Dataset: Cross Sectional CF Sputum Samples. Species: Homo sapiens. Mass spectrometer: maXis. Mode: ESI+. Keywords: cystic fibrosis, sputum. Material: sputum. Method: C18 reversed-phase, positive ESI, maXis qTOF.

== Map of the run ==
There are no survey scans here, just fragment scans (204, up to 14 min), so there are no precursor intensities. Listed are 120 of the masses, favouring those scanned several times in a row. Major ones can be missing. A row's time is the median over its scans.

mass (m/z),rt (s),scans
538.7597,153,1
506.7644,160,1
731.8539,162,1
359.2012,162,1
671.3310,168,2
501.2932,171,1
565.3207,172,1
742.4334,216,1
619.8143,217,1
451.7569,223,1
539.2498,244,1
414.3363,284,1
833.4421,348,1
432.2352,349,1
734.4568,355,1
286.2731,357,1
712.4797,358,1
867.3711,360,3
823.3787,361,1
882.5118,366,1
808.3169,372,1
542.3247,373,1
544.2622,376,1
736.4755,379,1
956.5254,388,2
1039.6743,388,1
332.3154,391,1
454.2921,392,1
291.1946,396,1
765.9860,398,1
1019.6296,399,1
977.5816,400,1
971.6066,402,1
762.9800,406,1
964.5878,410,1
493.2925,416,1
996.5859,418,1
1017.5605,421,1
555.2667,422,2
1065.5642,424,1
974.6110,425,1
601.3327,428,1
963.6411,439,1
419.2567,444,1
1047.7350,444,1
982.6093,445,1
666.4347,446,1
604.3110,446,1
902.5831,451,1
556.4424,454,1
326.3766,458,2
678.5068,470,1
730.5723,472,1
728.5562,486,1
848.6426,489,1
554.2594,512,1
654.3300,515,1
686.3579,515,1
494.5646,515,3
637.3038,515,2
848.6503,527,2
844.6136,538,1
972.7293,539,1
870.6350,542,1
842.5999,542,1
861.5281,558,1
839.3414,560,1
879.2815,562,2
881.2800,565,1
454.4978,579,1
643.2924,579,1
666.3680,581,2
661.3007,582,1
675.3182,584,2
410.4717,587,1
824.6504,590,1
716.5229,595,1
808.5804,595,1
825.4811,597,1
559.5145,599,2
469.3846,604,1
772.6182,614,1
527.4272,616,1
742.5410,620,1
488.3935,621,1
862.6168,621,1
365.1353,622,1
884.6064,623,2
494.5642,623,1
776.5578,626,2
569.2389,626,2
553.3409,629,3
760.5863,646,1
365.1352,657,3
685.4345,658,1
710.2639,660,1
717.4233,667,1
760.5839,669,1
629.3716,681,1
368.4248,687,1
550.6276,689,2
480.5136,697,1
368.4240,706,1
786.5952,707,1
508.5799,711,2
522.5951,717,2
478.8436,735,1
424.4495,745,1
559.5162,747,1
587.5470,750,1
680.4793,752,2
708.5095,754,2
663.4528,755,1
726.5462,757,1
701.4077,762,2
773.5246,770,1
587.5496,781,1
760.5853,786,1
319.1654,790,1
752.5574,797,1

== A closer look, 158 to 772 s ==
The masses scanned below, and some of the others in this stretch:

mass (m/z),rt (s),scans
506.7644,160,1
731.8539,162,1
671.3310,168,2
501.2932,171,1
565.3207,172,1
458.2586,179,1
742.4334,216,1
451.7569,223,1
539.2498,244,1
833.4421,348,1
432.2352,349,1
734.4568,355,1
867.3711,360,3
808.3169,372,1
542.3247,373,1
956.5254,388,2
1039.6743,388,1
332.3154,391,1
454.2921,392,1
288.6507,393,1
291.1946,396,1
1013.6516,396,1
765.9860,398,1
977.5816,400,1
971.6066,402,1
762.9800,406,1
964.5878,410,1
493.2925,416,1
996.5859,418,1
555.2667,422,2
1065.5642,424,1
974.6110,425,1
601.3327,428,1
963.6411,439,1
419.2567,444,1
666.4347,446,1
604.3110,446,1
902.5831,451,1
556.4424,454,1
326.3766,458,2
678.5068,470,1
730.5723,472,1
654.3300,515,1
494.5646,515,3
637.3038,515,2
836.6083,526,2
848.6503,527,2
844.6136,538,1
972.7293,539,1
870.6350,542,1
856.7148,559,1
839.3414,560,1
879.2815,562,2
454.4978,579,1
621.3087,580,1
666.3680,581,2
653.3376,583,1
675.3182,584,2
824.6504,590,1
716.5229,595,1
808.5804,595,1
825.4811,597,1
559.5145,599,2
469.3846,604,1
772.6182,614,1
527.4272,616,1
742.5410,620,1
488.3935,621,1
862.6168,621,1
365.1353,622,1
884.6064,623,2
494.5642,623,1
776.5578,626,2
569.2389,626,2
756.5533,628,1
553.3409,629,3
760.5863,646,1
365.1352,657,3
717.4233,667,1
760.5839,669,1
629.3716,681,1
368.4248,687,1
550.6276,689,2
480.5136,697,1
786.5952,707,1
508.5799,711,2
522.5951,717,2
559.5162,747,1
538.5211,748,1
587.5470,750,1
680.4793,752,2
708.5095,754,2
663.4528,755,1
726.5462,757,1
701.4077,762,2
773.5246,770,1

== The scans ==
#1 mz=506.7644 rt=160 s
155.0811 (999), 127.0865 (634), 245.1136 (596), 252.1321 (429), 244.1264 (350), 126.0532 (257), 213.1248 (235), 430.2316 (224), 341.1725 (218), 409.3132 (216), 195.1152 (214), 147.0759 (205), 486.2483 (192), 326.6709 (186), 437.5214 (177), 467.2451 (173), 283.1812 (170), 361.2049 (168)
Small ions: 147.0759 C5H11N2O3+.

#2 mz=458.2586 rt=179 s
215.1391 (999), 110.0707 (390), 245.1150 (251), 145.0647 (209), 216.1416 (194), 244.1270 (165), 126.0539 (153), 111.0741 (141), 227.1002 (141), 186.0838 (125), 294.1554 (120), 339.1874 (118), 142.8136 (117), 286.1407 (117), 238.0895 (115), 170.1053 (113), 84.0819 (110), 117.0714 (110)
Small ions: 110.0707 C5H8N3+. Often a marker: 110.0707 (histidine immonium); isomers are possible.

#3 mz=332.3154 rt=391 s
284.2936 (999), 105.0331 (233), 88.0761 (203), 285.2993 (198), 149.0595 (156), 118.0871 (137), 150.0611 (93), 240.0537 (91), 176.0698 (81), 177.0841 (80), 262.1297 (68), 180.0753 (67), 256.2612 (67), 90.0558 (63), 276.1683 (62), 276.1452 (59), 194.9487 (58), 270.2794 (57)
Assigned ions: 284.2936 C18H38NO+, 118.0871 C5H12NO2+, 90.0558 C3H8NO2+, 88.0761 C4H10NO+. Composition C19H42NO3+; not identified further. Estimated probability 0.92.

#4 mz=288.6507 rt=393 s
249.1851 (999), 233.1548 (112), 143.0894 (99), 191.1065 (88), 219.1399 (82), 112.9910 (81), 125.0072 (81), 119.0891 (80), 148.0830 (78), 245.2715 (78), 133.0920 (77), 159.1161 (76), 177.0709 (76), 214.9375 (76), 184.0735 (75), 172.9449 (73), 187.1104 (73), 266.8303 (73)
No confident match or formula.

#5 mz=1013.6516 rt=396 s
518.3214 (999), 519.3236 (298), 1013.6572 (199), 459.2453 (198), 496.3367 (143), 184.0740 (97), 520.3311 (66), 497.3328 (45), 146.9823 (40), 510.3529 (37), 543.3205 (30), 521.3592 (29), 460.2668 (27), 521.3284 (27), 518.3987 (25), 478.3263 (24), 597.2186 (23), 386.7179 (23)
Composition C48H100N2NaO14P2+; not identified further. Estimated probability 0.99.

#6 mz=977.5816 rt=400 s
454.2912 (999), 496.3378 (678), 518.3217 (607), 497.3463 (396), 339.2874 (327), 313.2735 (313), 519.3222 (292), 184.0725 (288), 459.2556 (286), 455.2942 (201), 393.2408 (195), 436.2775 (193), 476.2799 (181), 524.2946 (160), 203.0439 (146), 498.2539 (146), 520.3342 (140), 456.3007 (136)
No confident match or formula.

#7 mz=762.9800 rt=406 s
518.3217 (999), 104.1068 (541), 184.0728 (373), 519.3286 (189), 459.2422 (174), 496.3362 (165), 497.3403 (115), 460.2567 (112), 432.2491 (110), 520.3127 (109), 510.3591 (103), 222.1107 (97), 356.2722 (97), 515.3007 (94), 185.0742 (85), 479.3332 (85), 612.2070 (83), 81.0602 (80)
Small ions: 104.1068 C5H14NO+. Often a marker: 104.1068 (choline); isomers are possible.

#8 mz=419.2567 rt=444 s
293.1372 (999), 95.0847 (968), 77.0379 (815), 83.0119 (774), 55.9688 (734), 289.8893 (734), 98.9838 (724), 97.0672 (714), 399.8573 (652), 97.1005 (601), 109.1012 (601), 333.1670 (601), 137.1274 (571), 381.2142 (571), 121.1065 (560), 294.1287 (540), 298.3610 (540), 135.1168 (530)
Ion formula probably C21H40O6P+.

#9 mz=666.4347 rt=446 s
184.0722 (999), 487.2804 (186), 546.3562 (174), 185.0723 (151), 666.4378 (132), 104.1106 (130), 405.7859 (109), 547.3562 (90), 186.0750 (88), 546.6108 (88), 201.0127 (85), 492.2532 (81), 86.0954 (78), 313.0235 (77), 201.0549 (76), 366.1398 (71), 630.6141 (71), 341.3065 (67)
Fragments: 547.3562 C32H52O5P+, 546.3562 C28H53NO7P+. Ion C33H65NO10P+, likely [M+H]+ of C33H64NO10P; structure open. Estimated probability 0.73.

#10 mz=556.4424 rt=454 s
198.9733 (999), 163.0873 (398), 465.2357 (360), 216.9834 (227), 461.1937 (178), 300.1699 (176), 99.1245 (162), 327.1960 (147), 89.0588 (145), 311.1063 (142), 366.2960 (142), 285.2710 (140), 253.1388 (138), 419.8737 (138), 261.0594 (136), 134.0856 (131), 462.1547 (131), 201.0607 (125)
Fragment formulas: 201.0607 C5H13O8+, 89.0588 C4H9O2+. Ion formula probably C28H62NO9+. Much of the strong signal is not assigned to this ion.

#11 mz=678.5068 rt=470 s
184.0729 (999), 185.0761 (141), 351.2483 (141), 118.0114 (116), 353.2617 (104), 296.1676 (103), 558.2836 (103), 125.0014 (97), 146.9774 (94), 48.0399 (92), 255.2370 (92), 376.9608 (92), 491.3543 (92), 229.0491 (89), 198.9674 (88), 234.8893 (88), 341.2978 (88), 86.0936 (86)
Likely the lipid PC 28:0 (C36H72NO8P, [M+H]+). Estimated probability 0.74.

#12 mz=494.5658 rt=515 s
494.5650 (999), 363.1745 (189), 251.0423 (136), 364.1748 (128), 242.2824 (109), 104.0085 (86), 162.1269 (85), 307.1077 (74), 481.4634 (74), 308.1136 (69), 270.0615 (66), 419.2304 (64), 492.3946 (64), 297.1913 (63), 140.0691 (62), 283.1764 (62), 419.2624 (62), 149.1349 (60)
Ion formula probably C34H72N+.

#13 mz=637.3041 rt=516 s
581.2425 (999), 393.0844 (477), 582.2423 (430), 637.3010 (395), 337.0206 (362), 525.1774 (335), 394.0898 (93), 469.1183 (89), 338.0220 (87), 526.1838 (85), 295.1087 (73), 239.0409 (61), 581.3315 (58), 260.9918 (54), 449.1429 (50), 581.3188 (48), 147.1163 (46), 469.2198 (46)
Mass differences fit C4H8 to 581.2425. Fragments: 581.2425 C29H43O8P2+, 525.1774 C25H35O8P2+, 393.0844 C15H23O8P2+. Ion formula probably C33H51O8P2+. Estimated probability 0.58.
Possible structures for C33H50O8P2 [M+H]+ (probability): CC(C)(C)c1ccc(OP2(=O)OCC3(CO2)COP(=O)(Oc2ccc(C(C)(C)C)cc2C(C)(C)C)OC3)c(C(C)(C)C)c1: 0.47; not listed: 0.53

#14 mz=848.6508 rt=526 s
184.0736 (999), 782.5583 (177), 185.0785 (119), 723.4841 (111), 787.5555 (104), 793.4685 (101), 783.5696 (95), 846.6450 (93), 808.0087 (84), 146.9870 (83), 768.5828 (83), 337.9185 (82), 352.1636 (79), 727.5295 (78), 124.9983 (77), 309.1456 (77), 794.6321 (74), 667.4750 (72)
Likely the lipid PC O-42:6 (C50H90NO7P, [M+H]+). Estimated probability 0.74.

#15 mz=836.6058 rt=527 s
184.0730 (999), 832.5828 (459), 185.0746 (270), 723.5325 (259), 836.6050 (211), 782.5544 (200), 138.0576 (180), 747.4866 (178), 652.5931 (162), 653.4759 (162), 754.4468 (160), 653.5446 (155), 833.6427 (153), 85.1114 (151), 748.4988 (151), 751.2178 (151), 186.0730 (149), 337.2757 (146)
Ion formula probably C48H85NO8P+. The selected precursor is its M+2 isotope peak.

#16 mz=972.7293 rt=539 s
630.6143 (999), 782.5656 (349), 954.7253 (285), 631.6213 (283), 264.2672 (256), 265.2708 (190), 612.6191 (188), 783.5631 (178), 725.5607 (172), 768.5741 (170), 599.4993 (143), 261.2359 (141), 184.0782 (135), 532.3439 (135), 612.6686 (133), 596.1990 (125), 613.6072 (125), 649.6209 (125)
Fragments: 954.7253 C54H100NO12+, 782.5656 C40H80NO13+, 630.6143 C42H80NO2+. Likely the lipid Hex2Cer 42:2;O2 (C54H101NO13, [M+H]+). Estimated probability 0.74.

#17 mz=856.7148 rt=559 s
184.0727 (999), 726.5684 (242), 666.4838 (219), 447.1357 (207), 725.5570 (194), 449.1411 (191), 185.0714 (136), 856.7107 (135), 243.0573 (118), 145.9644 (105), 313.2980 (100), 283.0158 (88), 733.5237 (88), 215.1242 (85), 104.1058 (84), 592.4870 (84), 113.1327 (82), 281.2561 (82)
Assigned product ions: 145.9644 C3HNO4P+, 113.1327 C8H17+, 104.1058 C5H14NO+. Lipid: PC O-42:2 (C50H98NO7P, [M+H]+).

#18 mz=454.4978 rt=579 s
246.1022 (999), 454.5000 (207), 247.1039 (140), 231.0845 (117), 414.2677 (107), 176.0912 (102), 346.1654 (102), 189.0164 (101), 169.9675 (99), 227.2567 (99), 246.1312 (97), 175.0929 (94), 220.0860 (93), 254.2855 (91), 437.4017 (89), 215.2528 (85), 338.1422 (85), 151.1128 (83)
Ion formula probably C30H64NO+.

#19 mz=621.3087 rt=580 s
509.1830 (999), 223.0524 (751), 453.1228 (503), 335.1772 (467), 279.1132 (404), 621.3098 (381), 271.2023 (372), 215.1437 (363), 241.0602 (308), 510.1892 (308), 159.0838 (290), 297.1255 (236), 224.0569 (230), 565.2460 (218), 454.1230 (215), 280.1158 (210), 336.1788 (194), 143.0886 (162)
Fragments: 565.2460 C29H43O7P2+, 509.1830 C25H35O7P2+, 453.1228 C21H27O7P2+, 223.0524 C11H12O3P+, 215.1437 C15H19O+. Ion C33H51O7P2+, likely [M+H]+ of C33H50O7P2; structure open. Estimated probability 0.91.

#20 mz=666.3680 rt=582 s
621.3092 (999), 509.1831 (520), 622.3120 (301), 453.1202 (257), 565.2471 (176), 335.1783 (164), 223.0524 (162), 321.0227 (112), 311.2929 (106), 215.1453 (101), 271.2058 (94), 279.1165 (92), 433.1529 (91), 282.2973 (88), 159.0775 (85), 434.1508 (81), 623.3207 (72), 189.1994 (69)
Mass differences fit C2H7N to 621.3092.

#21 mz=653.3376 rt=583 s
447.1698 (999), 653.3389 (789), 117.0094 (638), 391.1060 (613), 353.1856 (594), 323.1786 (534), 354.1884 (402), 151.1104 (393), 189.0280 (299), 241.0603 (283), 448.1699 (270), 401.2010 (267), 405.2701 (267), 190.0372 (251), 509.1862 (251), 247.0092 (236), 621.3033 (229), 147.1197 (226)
Unassigned.

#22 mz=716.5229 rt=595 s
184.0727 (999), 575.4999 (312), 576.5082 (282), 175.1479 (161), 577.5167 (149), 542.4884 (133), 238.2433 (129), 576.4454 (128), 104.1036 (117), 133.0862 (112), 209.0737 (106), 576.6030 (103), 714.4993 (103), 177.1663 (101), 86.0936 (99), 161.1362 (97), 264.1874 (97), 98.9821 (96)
Fragment formulas: 576.5082 C33H71NO4P+, 575.4999 C37H67O4+, 175.1479 C13H19+. Composition C39H75NO8P+; not identified further. Estimated probability 0.92. Class: Glycerophospholipids.

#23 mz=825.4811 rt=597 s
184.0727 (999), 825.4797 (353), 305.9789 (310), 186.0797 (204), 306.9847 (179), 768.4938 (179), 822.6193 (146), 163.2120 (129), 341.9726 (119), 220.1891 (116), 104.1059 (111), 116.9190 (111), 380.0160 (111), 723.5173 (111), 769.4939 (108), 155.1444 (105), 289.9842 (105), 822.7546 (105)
Small ions: 104.1059 C5H14NO+.

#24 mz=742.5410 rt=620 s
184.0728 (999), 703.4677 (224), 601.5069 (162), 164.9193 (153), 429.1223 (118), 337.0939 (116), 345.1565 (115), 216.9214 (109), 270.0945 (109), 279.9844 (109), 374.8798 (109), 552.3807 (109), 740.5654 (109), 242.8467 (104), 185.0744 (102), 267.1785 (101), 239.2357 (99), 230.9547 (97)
The ion is best explained as C41H77NO8P+.

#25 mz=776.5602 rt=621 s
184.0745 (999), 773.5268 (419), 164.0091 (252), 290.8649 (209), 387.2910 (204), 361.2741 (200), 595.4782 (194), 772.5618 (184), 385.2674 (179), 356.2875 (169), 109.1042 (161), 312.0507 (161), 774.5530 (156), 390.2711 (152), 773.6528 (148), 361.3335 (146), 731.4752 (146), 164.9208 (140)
Assigned ions: 387.2910 C25H39O3+, 361.2741 C23H37O3+. Formula only (level 4): ion C45H79NO7P+; adduct uncertain.

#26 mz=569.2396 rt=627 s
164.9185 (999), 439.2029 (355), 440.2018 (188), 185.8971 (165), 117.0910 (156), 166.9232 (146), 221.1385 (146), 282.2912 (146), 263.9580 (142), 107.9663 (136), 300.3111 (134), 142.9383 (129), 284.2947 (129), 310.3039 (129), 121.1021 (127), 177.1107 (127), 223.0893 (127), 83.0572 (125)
Small ions: 121.1021 C9H13+.

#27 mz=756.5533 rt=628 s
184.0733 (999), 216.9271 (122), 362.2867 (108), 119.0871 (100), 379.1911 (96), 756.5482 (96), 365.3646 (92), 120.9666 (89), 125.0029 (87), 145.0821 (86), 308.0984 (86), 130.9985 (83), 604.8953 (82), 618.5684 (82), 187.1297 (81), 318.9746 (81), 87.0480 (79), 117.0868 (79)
Fragment formulas: 379.1911 C24H27O4+, 362.2867 C26H36N+, 130.9985 C4H3O5+. [M+H]+ of PC 34:3, C42H78NO8P (rule-based lipid annotation).

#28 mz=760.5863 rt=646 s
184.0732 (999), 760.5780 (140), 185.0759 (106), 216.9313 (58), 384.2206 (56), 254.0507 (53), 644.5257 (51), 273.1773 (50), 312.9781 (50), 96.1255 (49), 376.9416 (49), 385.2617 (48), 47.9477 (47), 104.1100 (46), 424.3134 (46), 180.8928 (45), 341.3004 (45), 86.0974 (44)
Assigned ions: 644.5257 C40H70NO5+, 86.0974 C5H12N+. phosphatidylcholine; PC 34:1; C42H82NO8P; [M+H]+.

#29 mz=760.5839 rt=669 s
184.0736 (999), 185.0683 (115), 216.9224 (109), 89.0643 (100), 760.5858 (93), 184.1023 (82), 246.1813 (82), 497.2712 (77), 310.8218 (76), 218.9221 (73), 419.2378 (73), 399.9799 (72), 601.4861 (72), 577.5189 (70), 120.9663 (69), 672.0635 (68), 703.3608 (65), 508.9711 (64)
phosphatidylcholine; PC 34:1; C42H82NO8P; [M+H]+.

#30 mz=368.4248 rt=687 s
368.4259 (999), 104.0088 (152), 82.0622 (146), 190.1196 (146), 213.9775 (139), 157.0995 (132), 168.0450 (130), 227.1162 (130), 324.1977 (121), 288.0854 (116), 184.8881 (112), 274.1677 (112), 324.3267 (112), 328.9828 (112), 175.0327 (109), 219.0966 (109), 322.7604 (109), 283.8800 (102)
Ion formula probably C25H54N+. Much of the strong signal is not assigned to this ion.

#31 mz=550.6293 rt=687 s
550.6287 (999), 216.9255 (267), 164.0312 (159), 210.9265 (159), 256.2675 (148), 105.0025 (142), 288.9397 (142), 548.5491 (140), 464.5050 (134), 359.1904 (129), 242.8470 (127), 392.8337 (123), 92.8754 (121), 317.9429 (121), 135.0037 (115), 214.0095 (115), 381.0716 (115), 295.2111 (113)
Ion formula probably C38H80N+. This scan alone may not settle the call. Much of the strong signal is not assigned to this ion.

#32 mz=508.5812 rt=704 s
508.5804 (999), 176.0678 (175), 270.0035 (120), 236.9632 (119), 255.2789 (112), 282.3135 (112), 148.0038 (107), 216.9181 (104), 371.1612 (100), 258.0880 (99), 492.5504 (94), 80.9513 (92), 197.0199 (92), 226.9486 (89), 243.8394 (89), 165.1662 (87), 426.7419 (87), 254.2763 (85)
Fragment formulas: 492.5504 C34H70N+, 282.3135 C19H40N+. Ion formula probably C35H74N+.

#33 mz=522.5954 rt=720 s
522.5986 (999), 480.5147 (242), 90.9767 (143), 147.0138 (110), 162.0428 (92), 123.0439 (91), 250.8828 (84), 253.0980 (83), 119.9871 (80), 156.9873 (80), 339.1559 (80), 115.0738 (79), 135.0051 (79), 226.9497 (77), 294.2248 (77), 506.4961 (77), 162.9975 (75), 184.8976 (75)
Ion formula probably C36H76N+.

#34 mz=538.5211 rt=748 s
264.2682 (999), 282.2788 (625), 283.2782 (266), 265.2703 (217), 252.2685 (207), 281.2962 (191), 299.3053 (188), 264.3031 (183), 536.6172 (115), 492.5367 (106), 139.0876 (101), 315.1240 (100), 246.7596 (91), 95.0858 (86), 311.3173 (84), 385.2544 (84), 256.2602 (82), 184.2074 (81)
Assigned product ions: 282.2788 C18H36NO+, 264.2682 C18H34N+, 252.2685 C17H34N+, 95.0858 C7H11+. Fragments are those of a ceramide. Mass fits Cer 18:1;O2/16:0, C34H67NO3, as [M+H]+.

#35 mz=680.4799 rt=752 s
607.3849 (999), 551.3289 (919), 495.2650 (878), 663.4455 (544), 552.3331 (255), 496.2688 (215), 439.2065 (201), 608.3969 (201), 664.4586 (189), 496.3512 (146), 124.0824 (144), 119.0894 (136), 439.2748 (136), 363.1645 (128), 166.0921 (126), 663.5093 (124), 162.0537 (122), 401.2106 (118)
Fragment formulas: 551.3289 C34H48O4P+, 495.2650 C30H40O4P+. Ion formula probably C42H67NO4P+.

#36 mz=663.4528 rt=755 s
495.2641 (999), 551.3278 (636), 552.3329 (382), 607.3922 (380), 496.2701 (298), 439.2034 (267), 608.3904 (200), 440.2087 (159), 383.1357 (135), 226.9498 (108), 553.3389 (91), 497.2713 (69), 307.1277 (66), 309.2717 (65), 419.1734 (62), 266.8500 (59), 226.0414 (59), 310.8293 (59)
Level 3: C42H63O4P | [M+H]+ | Tris(2,4-di-tert-butylphenyl)phosphate or isomer | CC(C)(C)c1ccc(OP(=O)(Oc2ccc(C(C)(C)C)cc2C(C)(C)C)Oc2ccc(C(C)(C)C)cc2C(C)(C)C)c(C(C)(C)C)c1

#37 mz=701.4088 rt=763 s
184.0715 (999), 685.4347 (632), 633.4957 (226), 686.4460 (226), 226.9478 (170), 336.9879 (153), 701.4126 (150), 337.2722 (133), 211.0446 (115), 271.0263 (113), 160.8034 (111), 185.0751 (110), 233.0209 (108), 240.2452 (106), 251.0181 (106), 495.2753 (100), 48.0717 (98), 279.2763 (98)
No annotation.

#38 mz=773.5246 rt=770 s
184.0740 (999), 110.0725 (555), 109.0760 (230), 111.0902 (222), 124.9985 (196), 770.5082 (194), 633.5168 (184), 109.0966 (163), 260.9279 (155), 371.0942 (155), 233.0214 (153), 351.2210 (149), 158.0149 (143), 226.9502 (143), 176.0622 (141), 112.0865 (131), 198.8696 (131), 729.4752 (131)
Small ions: 112.0865 C5H10N3+, 109.0760 C6H9N2+.

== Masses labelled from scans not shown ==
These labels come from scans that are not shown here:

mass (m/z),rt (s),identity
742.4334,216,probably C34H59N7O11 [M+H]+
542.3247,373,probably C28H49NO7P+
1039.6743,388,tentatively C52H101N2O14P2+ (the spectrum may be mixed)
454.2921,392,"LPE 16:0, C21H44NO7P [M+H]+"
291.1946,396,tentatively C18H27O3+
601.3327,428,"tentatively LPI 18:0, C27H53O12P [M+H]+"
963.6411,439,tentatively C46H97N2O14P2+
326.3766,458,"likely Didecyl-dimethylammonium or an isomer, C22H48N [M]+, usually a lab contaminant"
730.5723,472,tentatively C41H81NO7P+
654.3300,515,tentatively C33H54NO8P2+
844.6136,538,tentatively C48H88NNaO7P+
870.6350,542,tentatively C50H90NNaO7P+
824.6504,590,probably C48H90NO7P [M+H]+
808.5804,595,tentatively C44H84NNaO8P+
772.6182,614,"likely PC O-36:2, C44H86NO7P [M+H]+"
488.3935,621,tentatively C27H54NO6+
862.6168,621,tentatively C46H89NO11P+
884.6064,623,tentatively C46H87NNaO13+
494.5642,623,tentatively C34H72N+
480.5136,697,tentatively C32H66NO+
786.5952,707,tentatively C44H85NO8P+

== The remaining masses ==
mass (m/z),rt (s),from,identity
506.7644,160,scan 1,unknown
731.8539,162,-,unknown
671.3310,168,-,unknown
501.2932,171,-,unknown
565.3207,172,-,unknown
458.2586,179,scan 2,unknown
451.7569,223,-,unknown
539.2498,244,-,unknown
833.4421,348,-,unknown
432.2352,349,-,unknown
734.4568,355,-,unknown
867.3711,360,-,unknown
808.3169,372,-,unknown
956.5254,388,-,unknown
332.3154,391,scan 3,C19H42NO3+
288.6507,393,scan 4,unknown
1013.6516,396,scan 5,C48H100N2NaO14P2+
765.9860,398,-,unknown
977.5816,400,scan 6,unknown
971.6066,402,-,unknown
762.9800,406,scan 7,unknown
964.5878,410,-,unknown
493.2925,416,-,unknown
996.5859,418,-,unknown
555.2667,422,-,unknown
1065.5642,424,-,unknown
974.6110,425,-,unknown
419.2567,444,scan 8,tentatively C21H40O6P+
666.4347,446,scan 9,probably C33H64NO10P [M+H]+
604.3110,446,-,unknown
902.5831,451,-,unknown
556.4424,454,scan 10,tentatively C28H62NO9+ (the spectrum may be mixed)
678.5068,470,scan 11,"likely PC 28:0, C36H72NO8P [M+H]+"
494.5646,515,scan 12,tentatively C34H72N+
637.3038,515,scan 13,tentatively C33H51O8P2+
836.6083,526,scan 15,perhaps an isotope peak of C48H85NO8P+
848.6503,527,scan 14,"likely PC O-42:6, C50H90NO7P [M+H]+"
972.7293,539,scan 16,"likely Hex2Cer 42:2;O2, C54H101NO13 [M+H]+"
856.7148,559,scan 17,"PC O-42:2, C50H98NO7P [M+H]+"
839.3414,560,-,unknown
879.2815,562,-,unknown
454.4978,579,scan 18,tentatively C30H64NO+
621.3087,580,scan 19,probably C33H50O7P2 [M+H]+
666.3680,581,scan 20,unknown
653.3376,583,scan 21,unknown
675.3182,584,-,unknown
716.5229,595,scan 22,C39H75NO8P+
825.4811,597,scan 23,unknown
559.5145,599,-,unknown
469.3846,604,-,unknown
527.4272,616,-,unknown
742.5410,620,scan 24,C41H77NO8P+
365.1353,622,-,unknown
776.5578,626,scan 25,C45H79NO7P+
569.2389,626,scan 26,unknown
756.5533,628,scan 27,"PC 34:3, C42H78NO8P [M+H]+"
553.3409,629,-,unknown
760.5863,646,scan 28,"PC 34:1, C42H82NO8P [M+H]+"
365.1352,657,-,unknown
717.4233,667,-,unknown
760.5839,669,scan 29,"PC 34:1, C42H82NO8P [M+H]+"
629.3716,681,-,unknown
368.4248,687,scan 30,tentatively C25H54N+ (the spectrum may be mixed)
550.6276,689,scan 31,tentatively C38H80N+ (the spectrum may be mixed)
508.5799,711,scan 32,tentatively C35H74N+
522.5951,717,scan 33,tentatively C36H76N+
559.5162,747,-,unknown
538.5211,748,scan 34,"Cer 18:1;O2/16:0, C34H67NO3 [M+H]+"
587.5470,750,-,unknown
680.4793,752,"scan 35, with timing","probably [M+NH4]+ of the molecule that gives 663.4528 (tentatively Tris(2,4-di-tert-butylphenyl)phosphate or an isomer), usually a lab contaminant"
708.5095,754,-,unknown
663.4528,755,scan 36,"tentatively Tris(2,4-di-tert-butylphenyl)phosphate or an isomer, C42H63O4P [M+H]+, usually a lab contaminant"
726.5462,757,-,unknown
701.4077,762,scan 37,unknown
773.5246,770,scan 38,unknown

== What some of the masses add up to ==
- At 755 s, 2 masses probably come from one molecule, tentatively Tris(2,4-di-tert-butylphenyl)phosphate or an isomer (C42H63O4P), usually a lab contaminant: 663.4528 [M+H]+ and 680.4793 [M+NH4]+.